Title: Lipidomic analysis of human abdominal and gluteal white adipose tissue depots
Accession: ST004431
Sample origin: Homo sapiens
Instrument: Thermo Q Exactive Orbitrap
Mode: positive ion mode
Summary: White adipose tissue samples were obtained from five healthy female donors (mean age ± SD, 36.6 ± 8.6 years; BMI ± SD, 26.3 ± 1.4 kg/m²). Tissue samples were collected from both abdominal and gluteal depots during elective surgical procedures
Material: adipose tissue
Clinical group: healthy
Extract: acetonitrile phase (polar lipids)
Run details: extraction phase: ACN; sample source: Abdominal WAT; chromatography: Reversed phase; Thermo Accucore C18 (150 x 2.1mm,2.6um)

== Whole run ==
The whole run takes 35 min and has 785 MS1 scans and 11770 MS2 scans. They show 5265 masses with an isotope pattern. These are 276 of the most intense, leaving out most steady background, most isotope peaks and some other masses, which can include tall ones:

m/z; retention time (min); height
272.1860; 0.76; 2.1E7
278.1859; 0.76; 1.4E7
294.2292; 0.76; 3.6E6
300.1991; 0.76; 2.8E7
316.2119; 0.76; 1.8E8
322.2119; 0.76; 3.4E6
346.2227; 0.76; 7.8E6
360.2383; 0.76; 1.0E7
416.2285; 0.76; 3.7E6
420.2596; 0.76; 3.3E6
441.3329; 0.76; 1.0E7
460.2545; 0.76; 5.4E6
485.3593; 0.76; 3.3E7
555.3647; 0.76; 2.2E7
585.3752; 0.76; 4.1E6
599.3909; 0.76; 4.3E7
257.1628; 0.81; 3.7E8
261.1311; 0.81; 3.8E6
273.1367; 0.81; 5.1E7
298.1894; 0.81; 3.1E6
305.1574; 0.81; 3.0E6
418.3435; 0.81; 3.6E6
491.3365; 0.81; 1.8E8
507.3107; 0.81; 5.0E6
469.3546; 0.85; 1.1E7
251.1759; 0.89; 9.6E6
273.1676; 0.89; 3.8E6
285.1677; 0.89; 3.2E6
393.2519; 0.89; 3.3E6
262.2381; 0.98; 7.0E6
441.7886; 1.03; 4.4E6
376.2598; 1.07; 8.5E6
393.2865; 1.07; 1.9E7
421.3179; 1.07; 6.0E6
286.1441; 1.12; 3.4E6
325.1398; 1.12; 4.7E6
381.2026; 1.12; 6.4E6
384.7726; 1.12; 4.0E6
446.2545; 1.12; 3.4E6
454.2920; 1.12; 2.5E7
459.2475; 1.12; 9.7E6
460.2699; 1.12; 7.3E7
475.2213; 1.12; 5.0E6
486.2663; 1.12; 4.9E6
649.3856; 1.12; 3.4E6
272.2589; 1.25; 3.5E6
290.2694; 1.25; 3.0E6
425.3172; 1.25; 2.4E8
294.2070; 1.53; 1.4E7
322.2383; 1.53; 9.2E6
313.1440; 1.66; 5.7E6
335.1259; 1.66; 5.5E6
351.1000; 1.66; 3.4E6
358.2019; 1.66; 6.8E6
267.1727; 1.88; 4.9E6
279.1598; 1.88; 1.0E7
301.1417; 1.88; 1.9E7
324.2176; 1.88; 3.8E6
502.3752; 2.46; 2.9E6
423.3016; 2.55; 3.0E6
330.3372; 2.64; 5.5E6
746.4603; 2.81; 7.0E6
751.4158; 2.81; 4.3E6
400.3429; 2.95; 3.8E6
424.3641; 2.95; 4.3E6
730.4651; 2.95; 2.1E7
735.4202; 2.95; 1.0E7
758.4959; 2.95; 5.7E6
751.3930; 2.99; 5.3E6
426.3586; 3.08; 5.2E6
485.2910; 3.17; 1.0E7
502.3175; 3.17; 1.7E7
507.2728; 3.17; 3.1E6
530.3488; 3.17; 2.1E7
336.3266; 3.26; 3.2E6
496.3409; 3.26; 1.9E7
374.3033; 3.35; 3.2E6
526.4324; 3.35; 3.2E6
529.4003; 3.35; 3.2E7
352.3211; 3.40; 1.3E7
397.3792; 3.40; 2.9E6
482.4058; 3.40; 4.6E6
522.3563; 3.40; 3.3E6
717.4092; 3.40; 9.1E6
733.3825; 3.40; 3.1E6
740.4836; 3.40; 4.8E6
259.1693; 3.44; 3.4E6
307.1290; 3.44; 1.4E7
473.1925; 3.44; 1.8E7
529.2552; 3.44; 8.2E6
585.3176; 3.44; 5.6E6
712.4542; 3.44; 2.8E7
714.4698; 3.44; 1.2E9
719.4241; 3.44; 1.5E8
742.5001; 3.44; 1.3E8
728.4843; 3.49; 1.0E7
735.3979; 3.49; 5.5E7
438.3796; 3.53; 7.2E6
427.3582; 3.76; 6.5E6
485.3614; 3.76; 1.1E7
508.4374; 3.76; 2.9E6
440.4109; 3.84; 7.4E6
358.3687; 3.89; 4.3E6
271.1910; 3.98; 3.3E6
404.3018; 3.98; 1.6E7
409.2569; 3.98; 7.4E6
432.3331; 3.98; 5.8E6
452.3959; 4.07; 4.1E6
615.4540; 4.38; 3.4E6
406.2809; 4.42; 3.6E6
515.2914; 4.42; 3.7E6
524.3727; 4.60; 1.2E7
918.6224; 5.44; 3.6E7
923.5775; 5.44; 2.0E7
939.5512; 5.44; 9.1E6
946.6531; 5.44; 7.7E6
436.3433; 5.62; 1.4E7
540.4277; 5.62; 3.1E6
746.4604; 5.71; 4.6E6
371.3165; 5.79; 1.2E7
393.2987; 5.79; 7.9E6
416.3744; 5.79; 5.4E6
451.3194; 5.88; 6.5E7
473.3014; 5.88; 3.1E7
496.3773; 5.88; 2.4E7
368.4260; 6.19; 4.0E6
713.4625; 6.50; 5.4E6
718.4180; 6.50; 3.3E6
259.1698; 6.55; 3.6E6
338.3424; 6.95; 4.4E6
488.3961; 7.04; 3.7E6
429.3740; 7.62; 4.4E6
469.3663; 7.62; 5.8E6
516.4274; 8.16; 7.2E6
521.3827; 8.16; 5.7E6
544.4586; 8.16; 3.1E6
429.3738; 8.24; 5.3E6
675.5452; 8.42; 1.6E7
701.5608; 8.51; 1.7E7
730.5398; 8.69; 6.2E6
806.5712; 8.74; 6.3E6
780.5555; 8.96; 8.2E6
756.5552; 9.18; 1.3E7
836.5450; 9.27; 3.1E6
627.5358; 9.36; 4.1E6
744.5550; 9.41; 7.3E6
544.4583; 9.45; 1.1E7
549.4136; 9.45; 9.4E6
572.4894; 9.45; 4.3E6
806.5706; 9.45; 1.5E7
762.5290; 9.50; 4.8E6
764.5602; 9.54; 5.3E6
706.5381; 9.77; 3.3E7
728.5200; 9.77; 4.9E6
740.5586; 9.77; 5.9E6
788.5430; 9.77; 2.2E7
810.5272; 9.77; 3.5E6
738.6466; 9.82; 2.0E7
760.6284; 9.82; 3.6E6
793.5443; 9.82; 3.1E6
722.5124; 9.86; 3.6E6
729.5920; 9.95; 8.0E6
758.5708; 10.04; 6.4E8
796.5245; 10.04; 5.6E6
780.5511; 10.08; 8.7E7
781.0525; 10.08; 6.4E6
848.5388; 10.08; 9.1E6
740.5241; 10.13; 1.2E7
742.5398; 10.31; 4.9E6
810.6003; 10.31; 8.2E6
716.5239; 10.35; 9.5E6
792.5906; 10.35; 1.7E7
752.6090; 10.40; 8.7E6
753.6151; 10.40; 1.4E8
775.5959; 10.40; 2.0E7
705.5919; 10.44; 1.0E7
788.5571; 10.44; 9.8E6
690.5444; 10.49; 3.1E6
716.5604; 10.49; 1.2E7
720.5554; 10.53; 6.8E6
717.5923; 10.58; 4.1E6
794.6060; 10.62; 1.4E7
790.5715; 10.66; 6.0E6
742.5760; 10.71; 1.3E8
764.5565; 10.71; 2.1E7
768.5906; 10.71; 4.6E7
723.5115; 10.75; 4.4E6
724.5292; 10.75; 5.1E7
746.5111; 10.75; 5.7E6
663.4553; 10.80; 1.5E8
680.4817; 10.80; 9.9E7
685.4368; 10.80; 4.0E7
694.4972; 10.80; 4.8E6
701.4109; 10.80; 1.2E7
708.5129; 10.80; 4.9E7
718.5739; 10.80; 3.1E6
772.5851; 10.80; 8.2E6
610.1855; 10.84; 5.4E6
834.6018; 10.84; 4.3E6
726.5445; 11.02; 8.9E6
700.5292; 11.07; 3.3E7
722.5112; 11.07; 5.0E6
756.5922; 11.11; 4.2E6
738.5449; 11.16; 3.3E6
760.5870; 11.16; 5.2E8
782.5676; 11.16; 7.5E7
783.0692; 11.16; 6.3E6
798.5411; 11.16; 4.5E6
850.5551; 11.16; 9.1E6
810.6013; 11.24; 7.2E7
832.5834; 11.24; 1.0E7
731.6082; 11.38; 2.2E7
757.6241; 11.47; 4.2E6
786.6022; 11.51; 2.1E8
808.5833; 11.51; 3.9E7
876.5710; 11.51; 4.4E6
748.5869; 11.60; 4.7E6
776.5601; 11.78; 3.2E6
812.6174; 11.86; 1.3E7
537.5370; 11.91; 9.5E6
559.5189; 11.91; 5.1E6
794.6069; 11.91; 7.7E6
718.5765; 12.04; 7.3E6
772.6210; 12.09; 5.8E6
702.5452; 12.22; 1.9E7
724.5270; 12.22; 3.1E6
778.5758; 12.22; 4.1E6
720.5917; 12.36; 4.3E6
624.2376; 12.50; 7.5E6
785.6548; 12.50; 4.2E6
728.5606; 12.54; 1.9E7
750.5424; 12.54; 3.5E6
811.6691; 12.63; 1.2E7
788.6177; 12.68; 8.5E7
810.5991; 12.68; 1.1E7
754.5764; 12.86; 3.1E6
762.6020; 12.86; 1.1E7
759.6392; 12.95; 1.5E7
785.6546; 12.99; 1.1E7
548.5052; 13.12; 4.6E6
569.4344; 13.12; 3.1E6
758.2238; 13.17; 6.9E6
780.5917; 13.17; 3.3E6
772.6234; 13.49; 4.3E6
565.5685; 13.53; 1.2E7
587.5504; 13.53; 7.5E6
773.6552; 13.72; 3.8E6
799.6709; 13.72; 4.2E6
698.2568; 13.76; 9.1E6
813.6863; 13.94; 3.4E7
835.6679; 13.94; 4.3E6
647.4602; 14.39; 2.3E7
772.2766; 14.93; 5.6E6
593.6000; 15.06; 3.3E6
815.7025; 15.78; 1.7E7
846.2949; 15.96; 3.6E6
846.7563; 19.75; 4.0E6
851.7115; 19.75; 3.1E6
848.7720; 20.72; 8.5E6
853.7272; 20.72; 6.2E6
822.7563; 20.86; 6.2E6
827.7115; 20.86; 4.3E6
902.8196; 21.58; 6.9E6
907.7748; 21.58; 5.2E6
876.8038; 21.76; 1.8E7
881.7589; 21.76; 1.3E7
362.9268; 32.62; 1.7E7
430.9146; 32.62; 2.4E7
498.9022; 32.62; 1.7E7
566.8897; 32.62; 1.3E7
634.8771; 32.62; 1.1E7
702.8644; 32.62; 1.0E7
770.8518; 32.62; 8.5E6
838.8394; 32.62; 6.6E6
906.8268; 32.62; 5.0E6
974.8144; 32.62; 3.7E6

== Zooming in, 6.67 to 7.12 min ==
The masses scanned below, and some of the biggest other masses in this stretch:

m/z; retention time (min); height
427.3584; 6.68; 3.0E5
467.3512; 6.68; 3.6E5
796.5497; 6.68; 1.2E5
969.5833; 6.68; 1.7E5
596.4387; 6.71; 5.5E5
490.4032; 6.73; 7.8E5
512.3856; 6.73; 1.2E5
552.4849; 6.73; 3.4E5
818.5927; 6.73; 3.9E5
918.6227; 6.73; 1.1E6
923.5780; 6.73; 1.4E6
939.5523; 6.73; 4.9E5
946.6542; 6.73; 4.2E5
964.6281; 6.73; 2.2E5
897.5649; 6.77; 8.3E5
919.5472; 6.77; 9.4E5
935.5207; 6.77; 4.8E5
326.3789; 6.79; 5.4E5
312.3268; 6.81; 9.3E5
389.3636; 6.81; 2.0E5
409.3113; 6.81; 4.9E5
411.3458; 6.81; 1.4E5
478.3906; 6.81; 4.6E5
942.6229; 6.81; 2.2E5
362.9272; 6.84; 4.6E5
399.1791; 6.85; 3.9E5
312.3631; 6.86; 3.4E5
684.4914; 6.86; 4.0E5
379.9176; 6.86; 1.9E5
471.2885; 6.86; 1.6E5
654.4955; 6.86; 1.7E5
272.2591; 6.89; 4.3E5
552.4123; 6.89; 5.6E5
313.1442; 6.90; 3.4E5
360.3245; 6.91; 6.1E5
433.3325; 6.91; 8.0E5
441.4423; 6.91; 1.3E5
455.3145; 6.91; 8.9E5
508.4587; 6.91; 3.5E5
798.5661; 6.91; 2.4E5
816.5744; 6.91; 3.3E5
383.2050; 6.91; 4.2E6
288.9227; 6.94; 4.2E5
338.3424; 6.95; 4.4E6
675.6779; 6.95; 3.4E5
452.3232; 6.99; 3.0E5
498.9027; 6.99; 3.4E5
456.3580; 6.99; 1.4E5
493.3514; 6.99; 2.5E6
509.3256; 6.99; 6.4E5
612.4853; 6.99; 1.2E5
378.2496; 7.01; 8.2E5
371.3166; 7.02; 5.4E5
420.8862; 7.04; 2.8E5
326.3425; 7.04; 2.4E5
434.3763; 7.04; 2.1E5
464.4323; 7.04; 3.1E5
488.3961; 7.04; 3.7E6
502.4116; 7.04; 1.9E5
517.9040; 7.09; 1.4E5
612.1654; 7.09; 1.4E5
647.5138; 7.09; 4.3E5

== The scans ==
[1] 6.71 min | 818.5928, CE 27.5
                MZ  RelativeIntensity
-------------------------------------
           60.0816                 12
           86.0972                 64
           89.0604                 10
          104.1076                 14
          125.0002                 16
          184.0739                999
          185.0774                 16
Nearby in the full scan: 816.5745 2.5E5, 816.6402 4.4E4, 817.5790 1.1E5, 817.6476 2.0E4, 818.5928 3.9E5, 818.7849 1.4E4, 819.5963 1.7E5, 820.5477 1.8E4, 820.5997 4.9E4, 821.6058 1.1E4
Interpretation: Likely the lipid PC 36:2;O2 (C44H84NO10P, [M+H]+). (p = 0.82).
Fragment ions:
- 184.0739 = C5H15NO4P+
- 86.0972 = C5H12N+

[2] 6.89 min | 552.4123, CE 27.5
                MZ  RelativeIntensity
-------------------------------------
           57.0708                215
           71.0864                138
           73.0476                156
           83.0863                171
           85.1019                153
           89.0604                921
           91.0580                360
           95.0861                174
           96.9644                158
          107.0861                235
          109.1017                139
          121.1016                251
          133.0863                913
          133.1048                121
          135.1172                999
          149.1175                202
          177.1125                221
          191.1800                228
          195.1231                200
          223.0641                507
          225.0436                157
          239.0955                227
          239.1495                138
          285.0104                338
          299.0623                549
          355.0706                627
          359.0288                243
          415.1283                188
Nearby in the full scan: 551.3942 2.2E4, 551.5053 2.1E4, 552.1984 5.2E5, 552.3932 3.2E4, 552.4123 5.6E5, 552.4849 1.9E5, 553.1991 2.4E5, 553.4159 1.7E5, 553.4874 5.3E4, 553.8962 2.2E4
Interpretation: Ion formula probably C28H58NO9+. The call may need more than this one scan. (p = 0.79) The spectrum may be mixed.
Fragment ions:
- 239.1495 = C10H23O6+
- 195.1231 = C8H19O5+
- 191.1800 = C14H23+
- 177.1125 = C8H17O4+
- 149.1175 = C7H17O3+
- 135.1172 = C10H15+
- 133.0863 = C6H13O3+
- 121.1016 = C9H13+
- 109.1017 = C8H13+
- 107.0861 = C8H11+
- 95.0861 = C7H11+
- 89.0604 = C4H9O2+
- 85.1019 = C6H13+
- 83.0863 = C6H11+
- 71.0864 = C5H11+
- 57.0708 = C4H9+
Ranked candidates for C28H54O9 [M+NH4]+:
- CCCCCCCCCCCCCOCCOCCOCCOCCOCCOC(=O)CCC(=O)OC (in silico): 10%
- something else: 90%

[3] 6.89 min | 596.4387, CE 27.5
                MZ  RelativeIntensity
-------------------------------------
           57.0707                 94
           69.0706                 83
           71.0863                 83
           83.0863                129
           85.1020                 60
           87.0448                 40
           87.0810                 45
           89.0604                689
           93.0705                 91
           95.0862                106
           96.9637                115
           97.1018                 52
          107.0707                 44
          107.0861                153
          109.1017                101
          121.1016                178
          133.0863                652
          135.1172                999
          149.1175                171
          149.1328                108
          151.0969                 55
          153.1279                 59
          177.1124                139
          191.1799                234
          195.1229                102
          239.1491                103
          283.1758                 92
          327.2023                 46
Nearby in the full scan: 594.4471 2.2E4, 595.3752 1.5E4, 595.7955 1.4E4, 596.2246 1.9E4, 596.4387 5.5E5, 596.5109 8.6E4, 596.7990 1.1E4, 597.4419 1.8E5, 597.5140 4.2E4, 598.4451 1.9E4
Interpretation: Ion formula probably C30H62NO10+. (p = 0.52).
Fragment ions:
- 327.2023 = C14H31O8+
- 283.1758 = C12H27O7+
- 239.1491 = C10H23O6+
- 195.1229 = C8H19O5+
- 191.1799 = C14H23+
- 177.1124 = C8H17O4+
- 153.1279 = C10H17O+
- 151.0969 = C6H15O4+
- 149.1328 = C11H17+
- 149.1175 = C7H17O3+
- 135.1172 = C10H15+
- 133.0863 = C6H13O3+
- 121.1016 = C9H13+
- 109.1017 = C8H13+
- 107.0861 = C8H11+
- 107.0707 = C4H11O3+
- 97.1018 = C7H13+
- 95.0862 = C7H11+
- 93.0705 = C7H9+
- 89.0604 = C4H9O2+
- 87.0810 = C5H11O+
- 87.0448 = C4H7O2+
- 85.1020 = C6H13+
- 83.0863 = C6H11+
- 71.0863 = C5H11+
- 69.0706 = C5H9+
- 57.0707 = C4H9+

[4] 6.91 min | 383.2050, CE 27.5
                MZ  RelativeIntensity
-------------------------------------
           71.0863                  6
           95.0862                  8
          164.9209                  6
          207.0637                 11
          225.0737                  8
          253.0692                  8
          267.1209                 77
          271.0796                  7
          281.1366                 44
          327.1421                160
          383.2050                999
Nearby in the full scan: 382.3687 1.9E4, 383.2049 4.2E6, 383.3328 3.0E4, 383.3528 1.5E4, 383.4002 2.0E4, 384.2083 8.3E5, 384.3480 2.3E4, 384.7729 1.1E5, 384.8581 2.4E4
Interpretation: [M+Na]+ of C18H32O7, probably Tributyl citrate, CCCCOC(=O)CC(O)(CC(=O)OCCCC)C(=O)OCCCC. (p = 0.89). Likely class: Carboxylic acids and derivatives.
Fragment ions:
- 383.2050 = precursor
- 327.1421 = C14H24NaO7+ loss of C4H8
- 281.1366 = C13H22NaO5+ loss of C5H10O2
- 271.0796 = C10H16NaO7+ loss of C8H16
- 267.1209 = C12H20NaO5+ loss of C6H12O2
- 253.0692 = C10H14NaO6+ loss of C8H18O
- 225.0737 = C9H14NaO5+ loss of C9H18O2
- 207.0637 = C9H12NaO4+ loss of C9H20O3
- 95.0862 = C7H11+
Ranked candidates for C18H32O7 [M+Na]+:
- Tributyl citrate, CCCCOC(=O)CC(O)(CC(=O)OCCCC)C(=O)OCCCC: 89%
- tris(2-methylpropyl) 2-hydroxypropane-1,2,3-tricarboxylate, CC(C)COC(=O)CC(O)(CC(=O)OCC(C)C)C(=O)OCC(C)C: 6%
- something else: 5%

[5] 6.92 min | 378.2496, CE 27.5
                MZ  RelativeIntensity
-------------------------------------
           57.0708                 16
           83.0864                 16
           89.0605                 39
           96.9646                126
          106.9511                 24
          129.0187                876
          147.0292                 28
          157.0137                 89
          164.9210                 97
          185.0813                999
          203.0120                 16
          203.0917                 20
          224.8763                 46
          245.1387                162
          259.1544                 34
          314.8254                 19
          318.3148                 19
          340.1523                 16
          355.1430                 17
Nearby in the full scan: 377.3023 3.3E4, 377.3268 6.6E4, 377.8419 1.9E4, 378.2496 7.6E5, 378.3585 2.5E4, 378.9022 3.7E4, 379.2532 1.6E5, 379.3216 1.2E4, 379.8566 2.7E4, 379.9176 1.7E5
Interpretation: [M+NH4]+ of C18H32O7, probably Tributyl citrate, CCCCOC(=O)CC(O)(CC(=O)OCCCC)C(=O)OCCCC. (p = 0.73). Likely class: Carboxylic acids and derivatives.
Fragment ions:
- 245.1387 = C12H21O5+ (piece *C(O)(CC(=O)OCCCC)C(=O)OCCCC)
- 185.0813 = C9H13O4+
- 157.0137 = C6H5O5+
- 129.0187 = C5H5O4+
Ranked candidates for C18H32O7 [M+NH4]+:
- Tributyl citrate, CCCCOC(=O)CC(O)(CC(=O)OCCCC)C(=O)OCCCC: 73%
- tris(2-methylpropyl) 2-hydroxypropane-1,2,3-tricarboxylate, CC(C)COC(=O)CC(O)(CC(=O)OCC(C)C)C(=O)OCC(C)C: 5%
- dibutyl 2-(1-butylperoxyethenyl)-2-hydroxybutanedioate, C=C(OOCCCC)C(O)(CC(=O)OCCCC)C(=O)OCCCC: 3%
- something else: 19%

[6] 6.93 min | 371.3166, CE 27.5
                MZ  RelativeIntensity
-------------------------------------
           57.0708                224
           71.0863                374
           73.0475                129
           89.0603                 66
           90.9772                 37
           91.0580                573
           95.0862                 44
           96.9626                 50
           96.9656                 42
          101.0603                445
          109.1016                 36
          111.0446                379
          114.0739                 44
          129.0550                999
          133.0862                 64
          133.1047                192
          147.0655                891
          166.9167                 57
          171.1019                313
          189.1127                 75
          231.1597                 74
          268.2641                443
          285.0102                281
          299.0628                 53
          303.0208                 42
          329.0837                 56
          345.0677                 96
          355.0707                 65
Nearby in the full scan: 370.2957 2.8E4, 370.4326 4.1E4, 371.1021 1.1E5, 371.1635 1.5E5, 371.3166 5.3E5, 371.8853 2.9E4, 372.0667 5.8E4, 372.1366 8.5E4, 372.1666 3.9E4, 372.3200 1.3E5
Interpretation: Tentatively Di(2-ethylhexyl) adipate, CCCCC(CC)COC(=O)CCCCC(=O)OCC(CC)CCCC (C22H42O4, [M+H]+). (p = 0.67). Likely class: Fatty Acyls.
Fragment ions:
- 231.1597 = C12H23O4+ loss of C10H20
- 189.1127 = C9H17O4+ loss of C13H26
- 171.1019 = C9H15O3+
- 147.0655 = C6H11O4+
- 129.0550 = C6H9O3+
- 111.0446 = C6H7O2+
- 101.0603 = C5H9O2+
- 95.0862 = C7H11+
- 71.0863 = C5H11+
- 57.0708 = C4H9+
Ranked candidates for C22H42O4 [M+H]+:
- Di(2-ethylhexyl) adipate, CCCCC(CC)COC(=O)CCCCC(=O)OCC(CC)CCCC: 67%
- Dioctyl adipate, CCCCCCCCOC(=O)CCCCC(=O)OCCCCCCCC: 8%
- something else: 25%

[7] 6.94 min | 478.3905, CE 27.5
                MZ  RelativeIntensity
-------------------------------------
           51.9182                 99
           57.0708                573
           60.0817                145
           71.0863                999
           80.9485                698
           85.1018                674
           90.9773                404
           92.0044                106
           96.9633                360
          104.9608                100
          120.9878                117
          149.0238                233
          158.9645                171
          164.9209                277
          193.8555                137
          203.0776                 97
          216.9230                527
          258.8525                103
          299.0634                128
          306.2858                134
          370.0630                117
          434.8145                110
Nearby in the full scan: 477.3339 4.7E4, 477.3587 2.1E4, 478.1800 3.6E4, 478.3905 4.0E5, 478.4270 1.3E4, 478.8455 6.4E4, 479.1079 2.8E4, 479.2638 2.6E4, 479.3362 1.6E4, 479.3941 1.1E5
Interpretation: Ion formula probably C29H52NO4+. A better scan would help confirm this. Some main peaks are unassigned, so the spectrum may be mixed.

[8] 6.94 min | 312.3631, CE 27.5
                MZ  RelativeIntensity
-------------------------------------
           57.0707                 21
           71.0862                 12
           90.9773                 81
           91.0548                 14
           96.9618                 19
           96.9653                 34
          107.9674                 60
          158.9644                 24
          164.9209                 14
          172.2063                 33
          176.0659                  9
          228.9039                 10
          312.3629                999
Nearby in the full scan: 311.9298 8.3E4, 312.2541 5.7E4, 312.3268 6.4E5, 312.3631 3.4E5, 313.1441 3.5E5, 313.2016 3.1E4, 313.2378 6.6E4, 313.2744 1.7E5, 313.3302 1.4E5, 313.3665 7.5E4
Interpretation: Small ions: 172.2063 C11H26N+, 91.0548 C7H7+, 71.0862 C5H11+. Possible markers: 91.0548 (benzyl or tropylium). Formula: undetermined. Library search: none. The spectrum may be mixed.

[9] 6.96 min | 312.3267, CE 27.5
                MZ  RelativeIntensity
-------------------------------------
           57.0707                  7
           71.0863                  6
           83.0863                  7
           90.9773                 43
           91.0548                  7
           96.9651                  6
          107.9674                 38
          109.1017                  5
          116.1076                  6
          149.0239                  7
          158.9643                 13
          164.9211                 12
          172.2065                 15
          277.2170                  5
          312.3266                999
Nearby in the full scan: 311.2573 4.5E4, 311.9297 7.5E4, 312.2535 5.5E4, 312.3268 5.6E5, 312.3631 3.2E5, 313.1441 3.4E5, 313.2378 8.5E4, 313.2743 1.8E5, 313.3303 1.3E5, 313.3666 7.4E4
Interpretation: Small ions: 172.2065 C11H26N+, 116.1076 C6H14NO+, 109.1017 C8H13+, 91.0548 C7H7+, 83.0863 C6H11+, 71.0863 C5H11+. Possible markers: 91.0548 (benzyl or tropylium). Formula: undetermined. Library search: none.

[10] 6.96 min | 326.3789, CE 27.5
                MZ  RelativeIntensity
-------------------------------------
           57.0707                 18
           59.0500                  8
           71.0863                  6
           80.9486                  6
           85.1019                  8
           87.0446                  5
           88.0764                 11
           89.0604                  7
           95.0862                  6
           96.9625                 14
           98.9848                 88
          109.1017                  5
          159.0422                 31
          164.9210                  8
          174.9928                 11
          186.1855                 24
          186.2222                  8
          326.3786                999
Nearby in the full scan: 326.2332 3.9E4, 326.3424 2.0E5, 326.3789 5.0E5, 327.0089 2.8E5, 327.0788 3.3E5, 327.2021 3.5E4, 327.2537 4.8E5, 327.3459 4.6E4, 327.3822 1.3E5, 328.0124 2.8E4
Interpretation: Ion formula probably C22H48N+. The call may need more than this one scan.

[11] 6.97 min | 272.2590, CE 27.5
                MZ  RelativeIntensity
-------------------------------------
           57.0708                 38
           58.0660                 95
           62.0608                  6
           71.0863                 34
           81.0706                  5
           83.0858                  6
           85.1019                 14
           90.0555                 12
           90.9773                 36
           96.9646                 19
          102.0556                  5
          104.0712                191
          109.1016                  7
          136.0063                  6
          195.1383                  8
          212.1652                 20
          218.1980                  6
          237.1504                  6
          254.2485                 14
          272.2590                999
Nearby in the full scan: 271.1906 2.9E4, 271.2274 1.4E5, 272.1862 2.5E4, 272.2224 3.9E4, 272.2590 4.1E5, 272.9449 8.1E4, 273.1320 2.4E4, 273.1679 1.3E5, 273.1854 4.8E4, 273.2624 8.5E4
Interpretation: [M+H]+ of C16H33NO2; probably 2-(Dodecyldimethylammonio)acetate, CCCCCCCCCCCC[N+](C)(C)CC(=O)[O-] or a near isomer. (p = 0.73).
Fragment ions:
- 272.2590 = precursor
- 254.2485 = C16H32NO+ loss of H2O
- 104.0712 = C4H10NO2+ loss of C12H24
- 90.0555 = C3H8NO2+ loss of C13H26
- 85.1019 = C6H13+ loss of C10H21NO2
- 71.0863 = C5H11+
- 58.0660 = C3H8N+
- 57.0708 = C4H9+

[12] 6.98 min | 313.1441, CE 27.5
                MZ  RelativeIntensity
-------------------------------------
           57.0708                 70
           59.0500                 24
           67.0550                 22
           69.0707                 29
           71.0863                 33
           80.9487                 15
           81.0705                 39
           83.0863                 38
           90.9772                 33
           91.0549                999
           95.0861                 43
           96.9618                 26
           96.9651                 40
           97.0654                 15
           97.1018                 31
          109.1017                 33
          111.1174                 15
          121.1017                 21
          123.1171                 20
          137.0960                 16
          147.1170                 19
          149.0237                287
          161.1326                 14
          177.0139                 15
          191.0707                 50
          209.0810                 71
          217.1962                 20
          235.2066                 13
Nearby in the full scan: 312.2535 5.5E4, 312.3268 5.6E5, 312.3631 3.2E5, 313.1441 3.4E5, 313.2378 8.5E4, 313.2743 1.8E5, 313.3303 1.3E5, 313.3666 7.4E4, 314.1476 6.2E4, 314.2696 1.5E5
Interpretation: [M+H]+ of C19H20O4; probably Benzyl butyl phthalate, CCCCOC(=O)c1ccccc1C(=O)OCc1ccccc1 or a near isomer. (p = 0.90) Likely class: Benzene and substituted derivatives. The spectrum may be mixed.
Fragment ions:
- 209.0810 = C11H13O4+ loss of C8H8
- 191.0707 = C11H11O3+ loss of C8H10O
- 149.0237 = C8H5O3+ loss of C11H16O
- 95.0861 = C7H11+
- 91.0549 = C7H7+
- 57.0708 = C4H9+

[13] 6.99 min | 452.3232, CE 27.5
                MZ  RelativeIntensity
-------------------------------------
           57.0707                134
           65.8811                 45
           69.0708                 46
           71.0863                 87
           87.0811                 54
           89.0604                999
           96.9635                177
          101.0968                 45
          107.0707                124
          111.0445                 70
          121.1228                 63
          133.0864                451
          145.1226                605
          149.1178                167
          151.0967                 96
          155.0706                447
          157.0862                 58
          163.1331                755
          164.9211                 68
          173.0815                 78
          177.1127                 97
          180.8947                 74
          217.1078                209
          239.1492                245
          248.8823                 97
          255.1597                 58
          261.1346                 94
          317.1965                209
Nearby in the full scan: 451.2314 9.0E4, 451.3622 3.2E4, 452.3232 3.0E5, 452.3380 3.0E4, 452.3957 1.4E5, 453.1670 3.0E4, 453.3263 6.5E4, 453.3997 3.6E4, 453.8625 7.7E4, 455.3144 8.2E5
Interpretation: [M+NH4]+ of C22H42O8, probably Bis[2-(2-butoxyethoxy)ethyl] hexandioate, CCCCOCCOCCOC(=O)CCCCC(=O)OCCOCCOCCCC. (p = 0.71).
Fragment ions:
- 239.1492 = C10H23O6+
- 217.1078 = C10H17O5+
- 177.1127 = C8H17O4+
- 173.0815 = C8H13O4+
- 163.1331 = C8H19O3+ (piece *OCCOCCOCCCC)
- 157.0862 = C8H13O3+
- 155.0706 = C8H11O3+
- 151.0967 = C6H15O4+
- 149.1178 = C7H17O3+
- 145.1226 = C8H17O2+ (piece *CCOCCOCCCC)
- 133.0864 = C6H13O3+
- 111.0445 = C6H7O2+
- 107.0707 = C4H11O3+
- 101.0968 = C6H13O+ (piece *CCOCCCC)
- 89.0604 = C4H9O2+
- 87.0811 = C5H11O+ (piece *COCCCC)
- 71.0863 = C5H11+
- 69.0708 = C5H9+
- 57.0707 = C4H9+ (piece *CCCC)
Ranked candidates for C22H42O8 [M+NH4]+:
- Bis[2-(2-butoxyethoxy)ethyl] hexandioate, CCCCOCCOCCOC(=O)CCCCC(=O)OCCOCCOCCCC: 71%
- something else: 29%

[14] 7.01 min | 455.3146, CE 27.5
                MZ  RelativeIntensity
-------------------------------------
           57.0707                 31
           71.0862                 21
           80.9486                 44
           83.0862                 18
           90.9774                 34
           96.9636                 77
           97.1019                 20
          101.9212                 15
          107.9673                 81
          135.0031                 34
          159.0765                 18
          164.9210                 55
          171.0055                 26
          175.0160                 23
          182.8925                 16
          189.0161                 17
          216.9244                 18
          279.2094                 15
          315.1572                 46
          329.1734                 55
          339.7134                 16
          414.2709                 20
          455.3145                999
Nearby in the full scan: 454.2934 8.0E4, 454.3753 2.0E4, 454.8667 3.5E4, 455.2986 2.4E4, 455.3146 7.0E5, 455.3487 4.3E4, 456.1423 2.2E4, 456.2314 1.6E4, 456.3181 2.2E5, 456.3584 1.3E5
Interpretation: Ion formula probably C27H44NaO4+. A better scan would help confirm this.

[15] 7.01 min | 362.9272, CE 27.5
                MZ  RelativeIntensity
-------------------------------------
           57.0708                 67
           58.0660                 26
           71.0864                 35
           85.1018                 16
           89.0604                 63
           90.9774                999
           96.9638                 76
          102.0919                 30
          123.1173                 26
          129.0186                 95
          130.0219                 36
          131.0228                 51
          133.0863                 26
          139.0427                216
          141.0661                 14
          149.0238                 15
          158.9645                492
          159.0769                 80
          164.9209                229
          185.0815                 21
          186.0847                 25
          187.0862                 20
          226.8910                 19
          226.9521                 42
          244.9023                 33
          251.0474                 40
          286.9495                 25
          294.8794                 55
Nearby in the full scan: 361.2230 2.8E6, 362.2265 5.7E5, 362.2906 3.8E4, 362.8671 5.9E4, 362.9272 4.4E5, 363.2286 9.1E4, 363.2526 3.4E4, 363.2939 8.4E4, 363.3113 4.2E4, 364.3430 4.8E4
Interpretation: Reads as salt cluster ion. (p = 0.94)

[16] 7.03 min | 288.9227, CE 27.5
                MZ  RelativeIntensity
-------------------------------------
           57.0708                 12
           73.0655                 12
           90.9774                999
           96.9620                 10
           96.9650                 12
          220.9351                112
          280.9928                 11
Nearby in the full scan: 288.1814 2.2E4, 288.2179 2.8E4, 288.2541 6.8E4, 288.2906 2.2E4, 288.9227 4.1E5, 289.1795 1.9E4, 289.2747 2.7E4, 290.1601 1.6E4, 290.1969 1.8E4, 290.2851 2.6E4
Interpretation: Reads as inorganic or metal-containing ion. (p = 0.80)

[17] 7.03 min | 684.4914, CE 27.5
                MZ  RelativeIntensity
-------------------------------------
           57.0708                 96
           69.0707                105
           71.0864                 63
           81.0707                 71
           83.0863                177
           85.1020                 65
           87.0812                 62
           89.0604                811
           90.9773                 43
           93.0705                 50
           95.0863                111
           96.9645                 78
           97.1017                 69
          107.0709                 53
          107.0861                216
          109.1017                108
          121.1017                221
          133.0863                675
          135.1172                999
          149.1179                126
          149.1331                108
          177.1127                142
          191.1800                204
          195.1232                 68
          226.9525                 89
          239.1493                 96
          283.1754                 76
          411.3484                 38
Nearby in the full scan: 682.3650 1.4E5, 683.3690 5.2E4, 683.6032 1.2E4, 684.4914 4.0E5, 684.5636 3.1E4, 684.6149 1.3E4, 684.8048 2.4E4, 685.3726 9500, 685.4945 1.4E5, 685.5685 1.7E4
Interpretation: Ion formula probably C34H70NO12+. (p = 0.70).
Fragment ions:
- 283.1754 = C12H27O7+
- 239.1493 = C10H23O6+
- 195.1232 = C8H19O5+
- 191.1800 = C14H23+
- 177.1127 = C8H17O4+
- 149.1331 = C11H17+
- 149.1179 = C7H17O3+
- 135.1172 = C10H15+
- 133.0863 = C6H13O3+
- 121.1017 = C9H13+
- 109.1017 = C8H13+
- 107.0861 = C8H11+
- 107.0709 = C4H11O3+
- 97.1017 = C7H13+
- 95.0863 = C7H11+
- 93.0705 = C7H9+
- 89.0604 = C4H9O2+
- 87.0812 = C5H11O+
- 85.1020 = C6H13+
- 83.0863 = C6H11+
- 81.0707 = C6H9+
- 71.0864 = C5H11+
- 69.0707 = C5H9+
- 57.0708 = C4H9+
Ranked candidates for C34H66O12 [M+NH4]+:
- CC(C)CC(C)(C#CC(C)(CC(C)C)OCCOCCOCCOCCOCCO)OCCOCCOCCOCCOCCO: 35%
- something else: 65%

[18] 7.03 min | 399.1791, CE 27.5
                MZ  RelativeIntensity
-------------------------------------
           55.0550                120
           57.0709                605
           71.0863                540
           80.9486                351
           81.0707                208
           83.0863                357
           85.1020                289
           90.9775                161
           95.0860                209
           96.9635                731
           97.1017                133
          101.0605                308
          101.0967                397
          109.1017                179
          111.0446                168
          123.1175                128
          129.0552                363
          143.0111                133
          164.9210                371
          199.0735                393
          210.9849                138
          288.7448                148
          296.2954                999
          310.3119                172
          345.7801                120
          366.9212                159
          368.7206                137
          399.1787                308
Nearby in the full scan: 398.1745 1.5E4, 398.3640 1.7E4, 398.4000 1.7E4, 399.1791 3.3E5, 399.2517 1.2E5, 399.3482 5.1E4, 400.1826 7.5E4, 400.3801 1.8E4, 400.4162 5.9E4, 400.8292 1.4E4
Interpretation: The ion is C18H32KO7+. (p = 0.97). Likely class: Carboxylic acids and derivatives. This ion alone may not settle the call.
Fragment ions:
- 399.1787 = precursor
- 199.0735 = C8H16KO3+
- 143.0111 = C4H8KO3+
- 129.0552 = C6H9O3+
- 123.1175 = C9H15+
- 111.0446 = C6H7O2+
- 109.1017 = C8H13+
- 101.0967 = C6H13O+
- 101.0605 = C5H9O2+
- 97.1017 = C7H13+
- 95.0860 = C7H11+
- 85.1020 = C6H13+
- 83.0863 = C6H11+
- 81.0707 = C6H9+
- 71.0863 = C5H11+
- 57.0709 = C4H9+
- 55.0550 = C4H7+

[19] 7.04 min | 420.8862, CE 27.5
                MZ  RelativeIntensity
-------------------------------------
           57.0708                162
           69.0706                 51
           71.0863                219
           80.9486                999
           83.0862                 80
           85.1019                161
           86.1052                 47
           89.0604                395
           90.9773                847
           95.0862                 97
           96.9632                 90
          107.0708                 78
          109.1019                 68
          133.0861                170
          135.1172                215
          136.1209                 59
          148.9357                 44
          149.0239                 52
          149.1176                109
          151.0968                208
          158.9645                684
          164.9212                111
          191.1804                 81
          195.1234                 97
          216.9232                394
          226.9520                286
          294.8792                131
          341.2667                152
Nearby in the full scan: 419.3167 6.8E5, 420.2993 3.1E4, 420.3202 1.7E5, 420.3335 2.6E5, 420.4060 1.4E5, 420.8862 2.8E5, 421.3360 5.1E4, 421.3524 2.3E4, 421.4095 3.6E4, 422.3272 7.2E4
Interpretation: Reads as inorganic or metal-containing ion. (p = 0.80)

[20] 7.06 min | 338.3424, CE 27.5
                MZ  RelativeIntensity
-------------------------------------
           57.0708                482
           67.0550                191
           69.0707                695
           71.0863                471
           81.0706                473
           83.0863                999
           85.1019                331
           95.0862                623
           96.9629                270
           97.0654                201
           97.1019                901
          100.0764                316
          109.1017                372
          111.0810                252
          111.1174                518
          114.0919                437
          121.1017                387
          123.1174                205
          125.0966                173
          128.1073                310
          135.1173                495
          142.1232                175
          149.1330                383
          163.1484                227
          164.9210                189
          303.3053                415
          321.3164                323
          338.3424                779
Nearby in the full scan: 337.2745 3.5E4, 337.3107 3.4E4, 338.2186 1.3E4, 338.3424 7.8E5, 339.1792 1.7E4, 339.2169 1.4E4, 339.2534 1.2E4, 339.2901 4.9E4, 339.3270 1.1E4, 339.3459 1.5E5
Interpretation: C22H44NO+; most likely C22H43NO as [M+H]+. No structure assigned. (p = 0.94). Likely class: Fatty Acyls.
Fragment ions:
- 338.3424 = precursor
- 321.3164 = C22H41O+ loss of NH3
- 303.3053 = C22H39+ loss of H2O + NH3
- 163.1484 = C12H19+
- 149.1330 = C11H17+
- 142.1232 = C8H16NO+ loss of C14H28
- 135.1173 = C10H15+
- 128.1073 = C7H14NO+
- 125.0966 = C8H13O+
- 123.1174 = C9H15+
- 121.1017 = C9H13+
- 114.0919 = C6H12NO+
- 111.1174 = C8H15+
- 111.0810 = C7H11O+
- 109.1017 = C8H13+
- 100.0764 = C5H10NO+
- 97.1019 = C7H13+
- 97.0654 = C6H9O+
- 95.0862 = C7H11+
- 85.1019 = C6H13+
- 83.0863 = C6H11+
- 81.0706 = C6H9+
- 71.0863 = C5H11+
- 69.0707 = C5H9+
- 67.0550 = C5H7+
- 57.0708 = C4H9+

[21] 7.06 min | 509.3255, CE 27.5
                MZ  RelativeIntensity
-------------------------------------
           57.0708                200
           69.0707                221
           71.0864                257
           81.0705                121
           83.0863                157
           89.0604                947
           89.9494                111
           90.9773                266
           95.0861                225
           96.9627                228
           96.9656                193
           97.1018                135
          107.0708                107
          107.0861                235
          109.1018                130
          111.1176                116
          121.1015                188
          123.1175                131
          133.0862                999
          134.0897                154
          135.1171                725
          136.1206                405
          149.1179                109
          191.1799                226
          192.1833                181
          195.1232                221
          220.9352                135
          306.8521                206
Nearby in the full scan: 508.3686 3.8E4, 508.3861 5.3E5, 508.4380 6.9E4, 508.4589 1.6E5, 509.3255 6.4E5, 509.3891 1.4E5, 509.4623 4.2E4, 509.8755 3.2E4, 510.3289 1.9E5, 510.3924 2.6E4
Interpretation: Ion formula probably C27H50KO6+.
Fragment ions:
- 195.1232 = C8H19O5+
- 191.1799 = C14H23+
- 149.1179 = C7H17O3+
- 135.1171 = C10H15+
- 123.1175 = C9H15+
- 121.1015 = C9H13+
- 111.1176 = C8H15+
- 109.1018 = C8H13+
- 107.0861 = C8H11+
- 107.0708 = C4H11O3+
- 97.1018 = C7H13+
- 95.0861 = C7H11+
- 83.0863 = C6H11+
- 81.0705 = C6H9+
- 71.0864 = C5H11+
- 69.0707 = C5H9+
- 57.0708 = C4H9+

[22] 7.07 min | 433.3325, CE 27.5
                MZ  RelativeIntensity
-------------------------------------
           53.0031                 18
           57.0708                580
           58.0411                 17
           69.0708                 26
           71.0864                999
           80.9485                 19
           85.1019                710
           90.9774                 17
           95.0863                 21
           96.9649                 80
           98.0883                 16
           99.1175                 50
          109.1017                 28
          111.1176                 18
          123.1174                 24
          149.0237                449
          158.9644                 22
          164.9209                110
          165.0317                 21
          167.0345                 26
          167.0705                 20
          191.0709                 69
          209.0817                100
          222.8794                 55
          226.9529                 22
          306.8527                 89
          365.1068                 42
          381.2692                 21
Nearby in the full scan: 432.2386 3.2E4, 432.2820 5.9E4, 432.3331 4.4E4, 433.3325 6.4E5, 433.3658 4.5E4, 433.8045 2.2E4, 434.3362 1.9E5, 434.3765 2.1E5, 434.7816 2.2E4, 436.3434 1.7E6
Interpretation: Comes out with scan 14, and together they fit one molecule, C27H44O4, as [M+Na]+ there and [M+H]+ here. The ion is then C27H45O4+.
Fragment ions:
- 209.0817 = C11H13O4+
- 191.0709 = C11H11O3+
- 149.0237 = C8H5O3+
- 99.1175 = C7H15+
- 85.1019 = C6H13+
- 71.0864 = C5H11+
- 57.0708 = C4H9+
Ranked candidates for C27H44O4 [M+H]+:
- CC(C)CCCCCCCOC(=O)c1ccccc1C(=O)OCCCCCCC(C)C: 14%
- 2-O-decyl 1-O-nonyl benzene-1,2-dicarboxylate, CCCCCCCCCCOC(=O)c1ccccc1C(=O)OCCCCCCCCC: 9%
- something else: 77%

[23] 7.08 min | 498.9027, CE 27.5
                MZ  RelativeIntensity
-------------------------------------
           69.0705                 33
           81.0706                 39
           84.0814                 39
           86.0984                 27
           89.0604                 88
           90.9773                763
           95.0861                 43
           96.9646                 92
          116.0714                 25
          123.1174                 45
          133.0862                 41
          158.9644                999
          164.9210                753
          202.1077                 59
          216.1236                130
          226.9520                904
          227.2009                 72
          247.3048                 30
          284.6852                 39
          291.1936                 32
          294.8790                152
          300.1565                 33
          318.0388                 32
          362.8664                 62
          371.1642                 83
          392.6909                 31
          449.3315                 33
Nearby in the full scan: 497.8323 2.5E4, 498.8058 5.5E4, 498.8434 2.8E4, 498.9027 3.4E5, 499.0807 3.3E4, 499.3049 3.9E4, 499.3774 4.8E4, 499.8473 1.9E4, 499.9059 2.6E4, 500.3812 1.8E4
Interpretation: Reads as salt cluster ion. (p = 0.80)

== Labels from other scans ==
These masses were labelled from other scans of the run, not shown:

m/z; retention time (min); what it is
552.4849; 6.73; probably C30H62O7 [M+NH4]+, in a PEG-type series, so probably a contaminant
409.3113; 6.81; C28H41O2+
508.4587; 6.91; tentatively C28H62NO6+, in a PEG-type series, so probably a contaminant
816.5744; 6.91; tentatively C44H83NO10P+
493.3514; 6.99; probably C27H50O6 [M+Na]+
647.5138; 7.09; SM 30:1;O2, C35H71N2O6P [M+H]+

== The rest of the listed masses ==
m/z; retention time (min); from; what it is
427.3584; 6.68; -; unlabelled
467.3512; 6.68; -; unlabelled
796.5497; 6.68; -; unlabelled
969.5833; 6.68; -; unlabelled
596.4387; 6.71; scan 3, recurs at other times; tentatively C30H62NO10+ (perhaps background, or a peak's tail)
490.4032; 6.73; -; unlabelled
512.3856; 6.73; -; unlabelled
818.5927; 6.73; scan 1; likely PC 36:2;O2, C44H84NO10P [M+H]+
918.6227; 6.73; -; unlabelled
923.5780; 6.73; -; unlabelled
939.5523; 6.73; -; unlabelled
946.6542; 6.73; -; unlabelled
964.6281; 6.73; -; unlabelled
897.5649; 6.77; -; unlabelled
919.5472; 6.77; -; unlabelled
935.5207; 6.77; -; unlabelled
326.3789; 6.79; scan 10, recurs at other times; tentatively C22H48N+ (perhaps background, or a peak's tail)
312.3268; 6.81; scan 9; unlabelled
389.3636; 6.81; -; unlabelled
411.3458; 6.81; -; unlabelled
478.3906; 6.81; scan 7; tentatively C29H52NO4+ (the spectrum may be mixed)
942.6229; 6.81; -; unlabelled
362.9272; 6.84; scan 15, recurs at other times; probably a salt cluster ion (perhaps background, or a peak's tail)
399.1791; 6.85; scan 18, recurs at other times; probably C18H32KO7+ (perhaps background, or a peak's tail)
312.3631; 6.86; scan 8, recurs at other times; unlabelled (perhaps background, or a peak's tail)
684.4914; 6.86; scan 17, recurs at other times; tentatively C34H70NO12+ (perhaps background, or a peak's tail)
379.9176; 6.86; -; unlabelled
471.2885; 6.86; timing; probably [M+K]+ of the molecule that gives 433.3325 (C27H44O4)
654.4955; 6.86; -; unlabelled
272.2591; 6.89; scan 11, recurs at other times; likely 2-(Dodecyldimethylammonio)acetate or an isomer, C16H33NO2 [M+H]+, usually a lab contaminant (perhaps background, or a peak's tail)
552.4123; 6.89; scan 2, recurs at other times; tentatively C28H58NO9+ (the spectrum may be mixed) (perhaps background, or a peak's tail)
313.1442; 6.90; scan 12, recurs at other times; likely Benzyl butyl phthalate or an isomer, C19H20O4 [M+H]+ (the spectrum may be mixed), usually a lab contaminant (perhaps background, or a peak's tail)
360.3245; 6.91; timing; probably [M+Na]+ of the molecule that gives 338.3424 (C22H43NO)
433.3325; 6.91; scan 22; probably C27H44O4 [M+H]+
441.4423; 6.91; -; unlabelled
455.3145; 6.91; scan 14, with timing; probably [M+Na]+ of the molecule that gives 433.3325 (C27H44O4)
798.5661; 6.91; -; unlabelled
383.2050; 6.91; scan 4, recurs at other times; likely Tributyl citrate, C18H32O7 [M+Na]+, usually a lab contaminant (perhaps background, or a peak's tail)
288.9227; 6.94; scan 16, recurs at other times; probably an inorganic or metal-containing ion (perhaps background, or a peak's tail)
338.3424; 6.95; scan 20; probably C22H43NO [M+H]+
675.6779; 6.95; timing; probably [2M+H]+ of the molecule that gives 338.3424 (C22H43NO)
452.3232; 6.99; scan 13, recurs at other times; likely Bis[2-(2-butoxyethoxy)ethyl] hexandioate, C22H42O8 [M+NH4]+, usually a lab contaminant (perhaps background, or a peak's tail)
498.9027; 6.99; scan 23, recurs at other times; probably a salt cluster ion (perhaps background, or a peak's tail)
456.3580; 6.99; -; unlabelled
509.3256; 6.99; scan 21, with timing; probably [M+K]+ of the molecule that gives 493.3514 (C27H50O6)
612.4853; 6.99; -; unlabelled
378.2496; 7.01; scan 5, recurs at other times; likely Tributyl citrate, C18H32O7 [M+NH4]+, usually a lab contaminant (perhaps background, or a peak's tail)
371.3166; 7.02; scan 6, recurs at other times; tentatively Di(2-ethylhexyl) adipate, C22H42O4 [M+H]+, usually a lab contaminant (perhaps background, or a peak's tail)
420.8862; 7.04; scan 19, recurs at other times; probably an inorganic or metal-containing ion (perhaps background, or a peak's tail)
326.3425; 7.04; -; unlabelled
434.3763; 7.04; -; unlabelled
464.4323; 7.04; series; likely a PEG-type polymer or detergent, one of a series with steps of C2H4O
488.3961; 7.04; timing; probably [M+NH4]+ of the molecule that gives 493.3514 (C27H50O6)
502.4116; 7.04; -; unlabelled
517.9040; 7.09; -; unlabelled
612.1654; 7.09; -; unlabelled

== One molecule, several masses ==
- At 6.91 min, 3 masses probably come from one molecule, C27H44O4: 433.3325 [M+H]+, 455.3145 [M+Na]+ and 471.2885 [M+K]+.
- At 6.95 min, 3 masses probably come from one molecule, C22H43NO: 338.3424 [M+H]+, 360.3245 [M+Na]+ and 675.6779 [2M+H]+.
- At 6.99 min, 3 masses probably come from one molecule, C27H50O6: 493.3514 [M+Na]+, 488.3961 [M+NH4]+ and 509.3256 [M+K]+.